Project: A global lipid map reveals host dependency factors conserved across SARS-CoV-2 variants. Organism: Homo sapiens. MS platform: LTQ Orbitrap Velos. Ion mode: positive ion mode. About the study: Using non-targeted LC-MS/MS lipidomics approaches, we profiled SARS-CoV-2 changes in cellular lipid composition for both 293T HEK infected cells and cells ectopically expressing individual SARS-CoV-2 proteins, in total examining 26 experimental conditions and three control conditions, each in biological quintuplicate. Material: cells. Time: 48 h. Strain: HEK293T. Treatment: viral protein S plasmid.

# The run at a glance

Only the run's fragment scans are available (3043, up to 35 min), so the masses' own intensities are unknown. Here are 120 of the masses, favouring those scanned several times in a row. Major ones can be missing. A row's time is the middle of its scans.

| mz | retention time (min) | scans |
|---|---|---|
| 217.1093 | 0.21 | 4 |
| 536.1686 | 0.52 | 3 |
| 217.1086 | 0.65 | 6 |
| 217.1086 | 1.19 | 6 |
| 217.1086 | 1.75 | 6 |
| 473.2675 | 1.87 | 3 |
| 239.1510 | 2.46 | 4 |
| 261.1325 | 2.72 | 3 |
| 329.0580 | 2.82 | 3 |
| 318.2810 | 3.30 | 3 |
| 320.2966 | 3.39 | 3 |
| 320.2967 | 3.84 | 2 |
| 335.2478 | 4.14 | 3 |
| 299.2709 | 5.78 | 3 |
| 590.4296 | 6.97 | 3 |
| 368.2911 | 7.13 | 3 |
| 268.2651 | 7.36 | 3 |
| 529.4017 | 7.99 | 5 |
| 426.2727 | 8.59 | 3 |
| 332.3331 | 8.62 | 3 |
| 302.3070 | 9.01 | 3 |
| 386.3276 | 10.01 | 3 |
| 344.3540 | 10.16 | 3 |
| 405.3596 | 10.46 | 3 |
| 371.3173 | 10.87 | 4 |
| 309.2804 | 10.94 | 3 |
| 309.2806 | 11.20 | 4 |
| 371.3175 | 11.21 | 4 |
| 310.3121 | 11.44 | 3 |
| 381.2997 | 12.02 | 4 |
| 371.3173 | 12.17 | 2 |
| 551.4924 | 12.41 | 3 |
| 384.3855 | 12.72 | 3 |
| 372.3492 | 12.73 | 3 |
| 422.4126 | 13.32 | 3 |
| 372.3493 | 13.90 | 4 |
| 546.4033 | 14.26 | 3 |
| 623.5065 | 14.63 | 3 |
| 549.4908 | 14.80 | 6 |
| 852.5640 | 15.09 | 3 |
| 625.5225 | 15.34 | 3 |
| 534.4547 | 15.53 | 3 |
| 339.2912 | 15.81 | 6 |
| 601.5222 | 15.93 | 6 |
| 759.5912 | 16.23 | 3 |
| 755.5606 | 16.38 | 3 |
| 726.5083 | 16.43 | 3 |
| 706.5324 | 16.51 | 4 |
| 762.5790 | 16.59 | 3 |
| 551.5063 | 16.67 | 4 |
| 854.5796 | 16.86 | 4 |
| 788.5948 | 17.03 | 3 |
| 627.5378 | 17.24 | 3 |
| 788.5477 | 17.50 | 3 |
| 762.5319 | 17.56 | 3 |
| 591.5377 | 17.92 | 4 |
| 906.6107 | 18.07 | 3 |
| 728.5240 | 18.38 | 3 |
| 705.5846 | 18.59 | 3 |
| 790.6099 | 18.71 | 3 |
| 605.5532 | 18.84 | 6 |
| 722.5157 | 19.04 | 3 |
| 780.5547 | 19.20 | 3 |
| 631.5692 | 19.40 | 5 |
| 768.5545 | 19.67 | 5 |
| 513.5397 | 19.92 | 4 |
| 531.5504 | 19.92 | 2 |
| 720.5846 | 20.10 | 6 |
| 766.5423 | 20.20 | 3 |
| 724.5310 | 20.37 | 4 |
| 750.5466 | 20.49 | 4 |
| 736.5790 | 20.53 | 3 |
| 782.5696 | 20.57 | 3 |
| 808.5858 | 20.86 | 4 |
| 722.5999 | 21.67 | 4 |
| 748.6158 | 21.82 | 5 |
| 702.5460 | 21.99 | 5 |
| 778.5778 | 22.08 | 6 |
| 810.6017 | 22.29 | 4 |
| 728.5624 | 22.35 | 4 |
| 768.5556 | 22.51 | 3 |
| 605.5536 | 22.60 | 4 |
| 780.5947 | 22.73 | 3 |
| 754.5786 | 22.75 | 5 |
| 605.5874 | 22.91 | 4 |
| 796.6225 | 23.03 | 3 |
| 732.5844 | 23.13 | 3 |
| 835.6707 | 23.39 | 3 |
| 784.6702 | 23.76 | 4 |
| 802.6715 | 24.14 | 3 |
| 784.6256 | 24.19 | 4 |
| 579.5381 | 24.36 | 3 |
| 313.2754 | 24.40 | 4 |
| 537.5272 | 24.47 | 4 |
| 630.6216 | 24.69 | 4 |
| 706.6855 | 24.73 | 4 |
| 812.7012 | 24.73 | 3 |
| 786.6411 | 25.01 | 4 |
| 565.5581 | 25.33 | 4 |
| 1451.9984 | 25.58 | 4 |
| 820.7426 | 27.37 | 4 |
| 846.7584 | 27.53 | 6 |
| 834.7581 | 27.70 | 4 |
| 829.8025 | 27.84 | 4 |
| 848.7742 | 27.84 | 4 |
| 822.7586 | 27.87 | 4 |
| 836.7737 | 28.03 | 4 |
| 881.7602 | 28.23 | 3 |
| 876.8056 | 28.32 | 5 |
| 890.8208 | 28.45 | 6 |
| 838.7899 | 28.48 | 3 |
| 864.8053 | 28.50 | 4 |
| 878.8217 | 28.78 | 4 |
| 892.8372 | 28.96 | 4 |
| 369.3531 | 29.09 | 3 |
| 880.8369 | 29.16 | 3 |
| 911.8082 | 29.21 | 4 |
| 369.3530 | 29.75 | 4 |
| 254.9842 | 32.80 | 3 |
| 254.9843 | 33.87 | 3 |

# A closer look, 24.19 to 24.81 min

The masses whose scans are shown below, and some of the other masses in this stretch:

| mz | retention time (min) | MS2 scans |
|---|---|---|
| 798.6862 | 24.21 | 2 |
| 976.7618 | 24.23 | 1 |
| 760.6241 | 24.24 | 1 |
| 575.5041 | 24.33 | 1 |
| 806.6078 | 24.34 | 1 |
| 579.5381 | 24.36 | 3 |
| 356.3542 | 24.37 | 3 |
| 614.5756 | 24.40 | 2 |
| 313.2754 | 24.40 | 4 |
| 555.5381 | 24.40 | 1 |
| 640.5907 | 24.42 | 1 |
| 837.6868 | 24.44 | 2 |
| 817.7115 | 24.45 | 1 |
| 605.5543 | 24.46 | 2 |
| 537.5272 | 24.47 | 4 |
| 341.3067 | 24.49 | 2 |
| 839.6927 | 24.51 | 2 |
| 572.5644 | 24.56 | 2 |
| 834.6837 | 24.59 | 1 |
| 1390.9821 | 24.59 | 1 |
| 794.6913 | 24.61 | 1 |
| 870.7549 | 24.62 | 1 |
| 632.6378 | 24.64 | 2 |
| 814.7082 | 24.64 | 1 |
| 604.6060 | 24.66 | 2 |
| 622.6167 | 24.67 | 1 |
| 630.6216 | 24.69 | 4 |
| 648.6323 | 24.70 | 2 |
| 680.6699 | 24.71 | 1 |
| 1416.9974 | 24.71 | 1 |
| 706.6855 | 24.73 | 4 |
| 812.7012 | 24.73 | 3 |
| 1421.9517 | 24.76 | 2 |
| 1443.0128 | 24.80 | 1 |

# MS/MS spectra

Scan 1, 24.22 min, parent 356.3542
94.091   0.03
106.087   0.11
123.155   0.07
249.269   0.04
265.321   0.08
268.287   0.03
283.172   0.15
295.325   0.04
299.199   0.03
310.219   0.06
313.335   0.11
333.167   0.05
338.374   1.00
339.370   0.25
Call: Best ion formula, uncertain: C22H46NO2+. Much of the strong signal is not assigned to this ion.

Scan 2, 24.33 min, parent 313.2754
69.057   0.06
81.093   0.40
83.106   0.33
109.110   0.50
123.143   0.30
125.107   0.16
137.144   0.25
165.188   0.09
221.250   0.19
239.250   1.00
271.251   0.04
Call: Ion formula C19H37O3+; adduct and structure open. This scan alone may not settle the call. Much of the strong signal is not assigned to this ion.

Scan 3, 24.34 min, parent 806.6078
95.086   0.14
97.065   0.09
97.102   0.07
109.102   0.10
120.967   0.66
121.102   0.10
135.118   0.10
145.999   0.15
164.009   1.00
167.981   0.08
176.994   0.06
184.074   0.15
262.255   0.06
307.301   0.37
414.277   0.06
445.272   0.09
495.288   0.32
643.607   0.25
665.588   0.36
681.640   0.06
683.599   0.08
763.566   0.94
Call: Best ion formula, uncertain: C45H86NNaO7P+. (p = 0.65). Likely class: Glycerophospholipids.
Peak assignments: 763.566 C43H81NaO7P+ loss of C2H5N; 683.599 C43H80NaO4+ loss of C2H6NO3P; 643.607 C43H79O3+ loss of C2H7NNaO4P; 495.288 C25H45NaO6P+; 445.272 C21H43NaO6P+; 414.277 C20H42NNaO4P+; 307.301 C21H39O+; 262.255 C18H32N+; 176.994 C3H7NaO5P+; 164.009 C2H8NNaO4P+; 145.999 C2H6NNaO3P+; 135.118 C10H15+; 121.102 C9H13+; 109.102 C8H13+; 97.102 C7H13+; 97.065 C6H9O+; 95.086 C7H11+

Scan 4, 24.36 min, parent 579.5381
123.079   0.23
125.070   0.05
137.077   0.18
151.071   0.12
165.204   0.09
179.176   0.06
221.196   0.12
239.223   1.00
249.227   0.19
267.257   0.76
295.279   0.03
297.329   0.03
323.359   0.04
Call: Ion formula C37H71O4+; adduct and structure open. This scan alone may not settle the call. Much of the strong signal is not assigned to this ion.

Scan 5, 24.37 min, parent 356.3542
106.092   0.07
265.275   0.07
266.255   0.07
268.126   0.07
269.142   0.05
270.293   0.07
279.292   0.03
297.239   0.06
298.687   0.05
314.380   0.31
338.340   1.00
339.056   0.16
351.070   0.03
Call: Best ion formula, uncertain: C22H46NO2+.

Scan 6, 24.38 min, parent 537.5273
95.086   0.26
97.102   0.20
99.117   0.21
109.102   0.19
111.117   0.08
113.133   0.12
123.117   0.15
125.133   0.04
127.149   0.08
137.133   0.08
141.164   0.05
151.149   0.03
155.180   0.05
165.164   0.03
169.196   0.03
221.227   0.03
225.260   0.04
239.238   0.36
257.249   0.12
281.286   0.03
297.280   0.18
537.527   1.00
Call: Ranked ion formulas (unconfirmed): C35H69O3+ 0.89. Top candidate: [M+H]+ of C35H68O3. Under C35H69O3+: assigned ions: 297.280 C19H37O2+, 281.286 C19H37O+, 257.249 C16H33O2+, 239.238 C16H31O+, 221.227 C16H29+, 169.196 C12H25+, 165.164 C12H21+, 155.180 C11H23+, 151.149 C11H19+, 141.164 C10H21+, 137.133 C10H17+, 127.149 C9H19+, 125.133 C9H17+, 123.117 C9H15+, 113.133 C8H17+, 111.117 C8H15+, 109.102 C8H13+, 99.117 C7H15+, 97.102 C7H13+, 95.086 C7H11+.

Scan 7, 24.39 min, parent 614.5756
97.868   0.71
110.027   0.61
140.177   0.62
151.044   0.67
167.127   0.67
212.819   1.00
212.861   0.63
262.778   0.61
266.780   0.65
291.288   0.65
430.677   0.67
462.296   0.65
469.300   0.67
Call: Best ion formula, uncertain: C37H76NO5+. This scan alone may not settle the call.

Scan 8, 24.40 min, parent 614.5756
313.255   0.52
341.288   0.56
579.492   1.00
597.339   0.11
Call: Best ion formula, uncertain: C37H76NO5+. This scan alone may not settle the call. Much of the strong signal is not assigned to this ion.

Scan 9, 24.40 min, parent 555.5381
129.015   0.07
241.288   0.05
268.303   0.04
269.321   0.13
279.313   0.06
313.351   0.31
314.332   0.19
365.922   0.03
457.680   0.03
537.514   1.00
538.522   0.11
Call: Best ion formula, uncertain: C35H71O4+. This ion alone may not settle the call. Much of the strong signal is not assigned to this ion.

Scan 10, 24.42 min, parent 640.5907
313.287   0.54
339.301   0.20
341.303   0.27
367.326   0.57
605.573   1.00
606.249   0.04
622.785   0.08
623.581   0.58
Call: Best ion formula, uncertain: C39H78NO5+.

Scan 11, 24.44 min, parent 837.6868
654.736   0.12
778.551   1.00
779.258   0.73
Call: Ion formula C47H95N2NaO6P+; adduct and structure open. This scan alone may not settle the call. Much of the strong signal is not assigned to this ion.

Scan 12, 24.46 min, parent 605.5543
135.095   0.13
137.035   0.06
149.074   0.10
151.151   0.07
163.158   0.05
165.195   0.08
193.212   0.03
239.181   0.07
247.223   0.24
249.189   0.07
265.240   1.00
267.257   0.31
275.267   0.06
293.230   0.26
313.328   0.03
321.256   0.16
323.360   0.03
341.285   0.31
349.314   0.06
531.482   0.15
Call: Best ion formula, uncertain: C39H73O4+. This scan alone may not settle the call. Much of the strong signal is not assigned to this ion.

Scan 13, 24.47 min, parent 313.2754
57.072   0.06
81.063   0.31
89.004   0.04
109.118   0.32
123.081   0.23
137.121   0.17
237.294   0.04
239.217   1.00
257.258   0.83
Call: Ion formula C19H37O3+; adduct and structure open. This scan alone may not settle the call. Much of the strong signal is not assigned to this ion.

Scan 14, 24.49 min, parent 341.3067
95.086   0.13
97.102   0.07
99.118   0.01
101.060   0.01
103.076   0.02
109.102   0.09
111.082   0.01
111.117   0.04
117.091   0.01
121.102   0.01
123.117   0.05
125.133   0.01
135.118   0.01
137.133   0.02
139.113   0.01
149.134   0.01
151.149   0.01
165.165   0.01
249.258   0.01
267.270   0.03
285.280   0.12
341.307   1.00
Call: Ion formula C21H41O3+; adduct and structure open. (p = 1.00). Likely class: Glycerolipids.
Peak assignments: 341.307 precursor; 285.280 C18H37O2+ loss of C3H4O; 267.270 C18H35O+ loss of C3H6O2; 249.258 C18H33+ loss of C3H8O3; 165.165 C12H21+ loss of C9H20O3; 151.149 C11H19+ loss of C10H22O3; 149.134 C11H17+; 139.113 C9H15O+; 137.133 C10H17+; 135.118 C10H15+; 125.133 C9H17+; 123.117 C9H15+; 121.102 C9H13+; 117.091 C6H13O2+; 111.117 C8H15+; 111.082 C7H11O+; 109.102 C8H13+; 103.076 C5H11O2+; 101.060 C5H9O2+; 99.118 C7H15+; 97.102 C7H13+; 95.086 C7H11+

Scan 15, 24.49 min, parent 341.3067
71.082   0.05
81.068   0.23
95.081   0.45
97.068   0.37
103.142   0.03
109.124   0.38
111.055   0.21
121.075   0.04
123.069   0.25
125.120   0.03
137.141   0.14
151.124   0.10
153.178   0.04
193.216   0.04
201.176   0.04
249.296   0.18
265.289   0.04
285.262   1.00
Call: Best ion formula, uncertain: C21H41O3+. This scan alone may not settle the call. Much of the strong signal is not assigned to this ion.

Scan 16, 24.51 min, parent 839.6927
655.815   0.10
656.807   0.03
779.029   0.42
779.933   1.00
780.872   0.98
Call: Best ion formula, uncertain: C47H95N2NaO6P+. The selected precursor is its M+2 isotope peak.

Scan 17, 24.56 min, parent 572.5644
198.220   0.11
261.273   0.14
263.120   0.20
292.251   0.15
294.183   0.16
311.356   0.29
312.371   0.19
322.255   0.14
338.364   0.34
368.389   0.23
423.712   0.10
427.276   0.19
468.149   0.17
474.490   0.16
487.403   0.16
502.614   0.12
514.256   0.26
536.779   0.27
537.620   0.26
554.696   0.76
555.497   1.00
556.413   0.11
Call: Best ion formula, uncertain: C35H74NO4+. This scan alone may not settle the call.

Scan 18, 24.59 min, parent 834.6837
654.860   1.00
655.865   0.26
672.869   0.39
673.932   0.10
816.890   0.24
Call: Ion formula C48H93NNaO8+; adduct and structure open. This ion alone may not settle the call.

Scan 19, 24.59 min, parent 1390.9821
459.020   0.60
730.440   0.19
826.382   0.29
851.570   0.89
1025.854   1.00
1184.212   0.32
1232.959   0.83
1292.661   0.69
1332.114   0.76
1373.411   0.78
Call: Best ion formula, uncertain: C75H142NO17P2+.

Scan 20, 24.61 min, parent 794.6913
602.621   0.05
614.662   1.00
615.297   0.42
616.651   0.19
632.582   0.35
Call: Tentatively the lipid HexCer 42:1;O2 (C48H93NO8, [M+H-H2O]+). This scan alone may not settle the call. (p = 0.69).
Peak assignments: 614.662 C43H84N+ loss of C5H8O7

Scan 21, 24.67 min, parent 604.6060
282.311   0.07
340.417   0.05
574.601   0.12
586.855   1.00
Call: Ion formula C40H78NO2+; adduct and structure open. This scan alone may not settle the call. Much of the strong signal is not assigned to this ion.

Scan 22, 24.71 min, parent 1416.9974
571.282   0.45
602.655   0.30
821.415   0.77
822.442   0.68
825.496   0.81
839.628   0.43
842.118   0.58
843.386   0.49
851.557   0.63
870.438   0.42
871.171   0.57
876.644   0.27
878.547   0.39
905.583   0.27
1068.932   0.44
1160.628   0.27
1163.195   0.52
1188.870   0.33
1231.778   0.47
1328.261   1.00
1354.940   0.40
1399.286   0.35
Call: Best ion formula, uncertain: C77H144NO17P2+. Much of the strong signal is not assigned to this ion.

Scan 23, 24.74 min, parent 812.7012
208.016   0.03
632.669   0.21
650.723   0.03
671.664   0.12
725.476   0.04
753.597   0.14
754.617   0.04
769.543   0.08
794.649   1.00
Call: Best ion formula, uncertain: C48H94NO8+. Much of the strong signal is not assigned to this ion.

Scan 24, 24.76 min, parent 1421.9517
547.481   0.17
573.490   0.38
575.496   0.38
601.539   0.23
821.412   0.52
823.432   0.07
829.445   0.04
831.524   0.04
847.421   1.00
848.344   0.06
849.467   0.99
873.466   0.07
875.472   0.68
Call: Best ion formula, uncertain: C77H140NaO17P2+. This ion alone may not settle the call. Much of the strong signal is not assigned to this ion.

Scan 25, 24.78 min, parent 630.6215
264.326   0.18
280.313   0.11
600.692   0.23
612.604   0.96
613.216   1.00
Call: Reads as inorganic or metal-containing ion. (p = 0.80)

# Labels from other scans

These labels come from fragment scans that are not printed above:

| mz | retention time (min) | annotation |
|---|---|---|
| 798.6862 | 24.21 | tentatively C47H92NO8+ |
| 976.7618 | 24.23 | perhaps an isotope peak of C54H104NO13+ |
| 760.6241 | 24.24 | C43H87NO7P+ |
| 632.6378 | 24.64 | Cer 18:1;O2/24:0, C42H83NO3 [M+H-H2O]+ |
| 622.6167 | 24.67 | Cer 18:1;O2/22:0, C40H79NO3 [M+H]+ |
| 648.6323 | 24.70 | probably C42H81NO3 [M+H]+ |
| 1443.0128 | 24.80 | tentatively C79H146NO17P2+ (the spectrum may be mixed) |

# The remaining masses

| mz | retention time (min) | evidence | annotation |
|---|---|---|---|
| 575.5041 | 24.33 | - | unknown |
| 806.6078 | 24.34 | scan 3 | tentatively C45H86NNaO7P+ |
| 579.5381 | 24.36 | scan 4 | probably C37H71O4+ (the spectrum may be mixed) |
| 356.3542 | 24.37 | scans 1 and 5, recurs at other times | tentatively C22H46NO2+ (the spectrum may be mixed) (perhaps background, or a peak's tail) |
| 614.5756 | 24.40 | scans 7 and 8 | tentatively C37H76NO5+ |
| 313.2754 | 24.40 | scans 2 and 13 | probably C19H37O3+ (the spectrum may be mixed) |
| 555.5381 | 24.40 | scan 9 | tentatively C35H71O4+ (the spectrum may be mixed) |
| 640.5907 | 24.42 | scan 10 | tentatively C39H78NO5+ |
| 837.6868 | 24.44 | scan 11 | probably C47H95N2NaO6P+ (the spectrum may be mixed) |
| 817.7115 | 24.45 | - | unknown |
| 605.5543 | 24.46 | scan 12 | tentatively C39H73O4+ (the spectrum may be mixed) |
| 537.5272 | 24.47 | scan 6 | unknown |
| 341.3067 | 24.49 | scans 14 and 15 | C21H41O3+ |
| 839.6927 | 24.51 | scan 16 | perhaps an isotope peak of C47H95N2NaO6P+ |
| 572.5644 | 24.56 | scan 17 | tentatively C35H74NO4+ |
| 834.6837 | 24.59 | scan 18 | probably C48H93NNaO8+ |
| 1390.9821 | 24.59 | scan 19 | tentatively C75H142NO17P2+ |
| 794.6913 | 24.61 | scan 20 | tentatively HexCer 42:1;O2, C48H93NO8 [M+H-H2O]+ |
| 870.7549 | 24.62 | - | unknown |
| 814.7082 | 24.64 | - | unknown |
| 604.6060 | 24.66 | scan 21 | probably C40H78NO2+ (the spectrum may be mixed) |
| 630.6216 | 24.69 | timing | probably [M+H-H2O]+ of the molecule that gives 648.6323 (C42H81NO3) |
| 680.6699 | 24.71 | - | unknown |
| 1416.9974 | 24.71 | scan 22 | tentatively C77H144NO17P2+ (the spectrum may be mixed) |
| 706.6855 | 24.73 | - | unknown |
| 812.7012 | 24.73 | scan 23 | tentatively C48H94NO8+ (the spectrum may be mixed) |
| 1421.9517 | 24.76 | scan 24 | tentatively C77H140NaO17P2+ (the spectrum may be mixed) |

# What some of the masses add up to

- At 24.70 min, 2 masses probably come from one molecule, C42H81NO3: 648.6323 [M+H]+ and 630.6216 [M+H-H2O]+.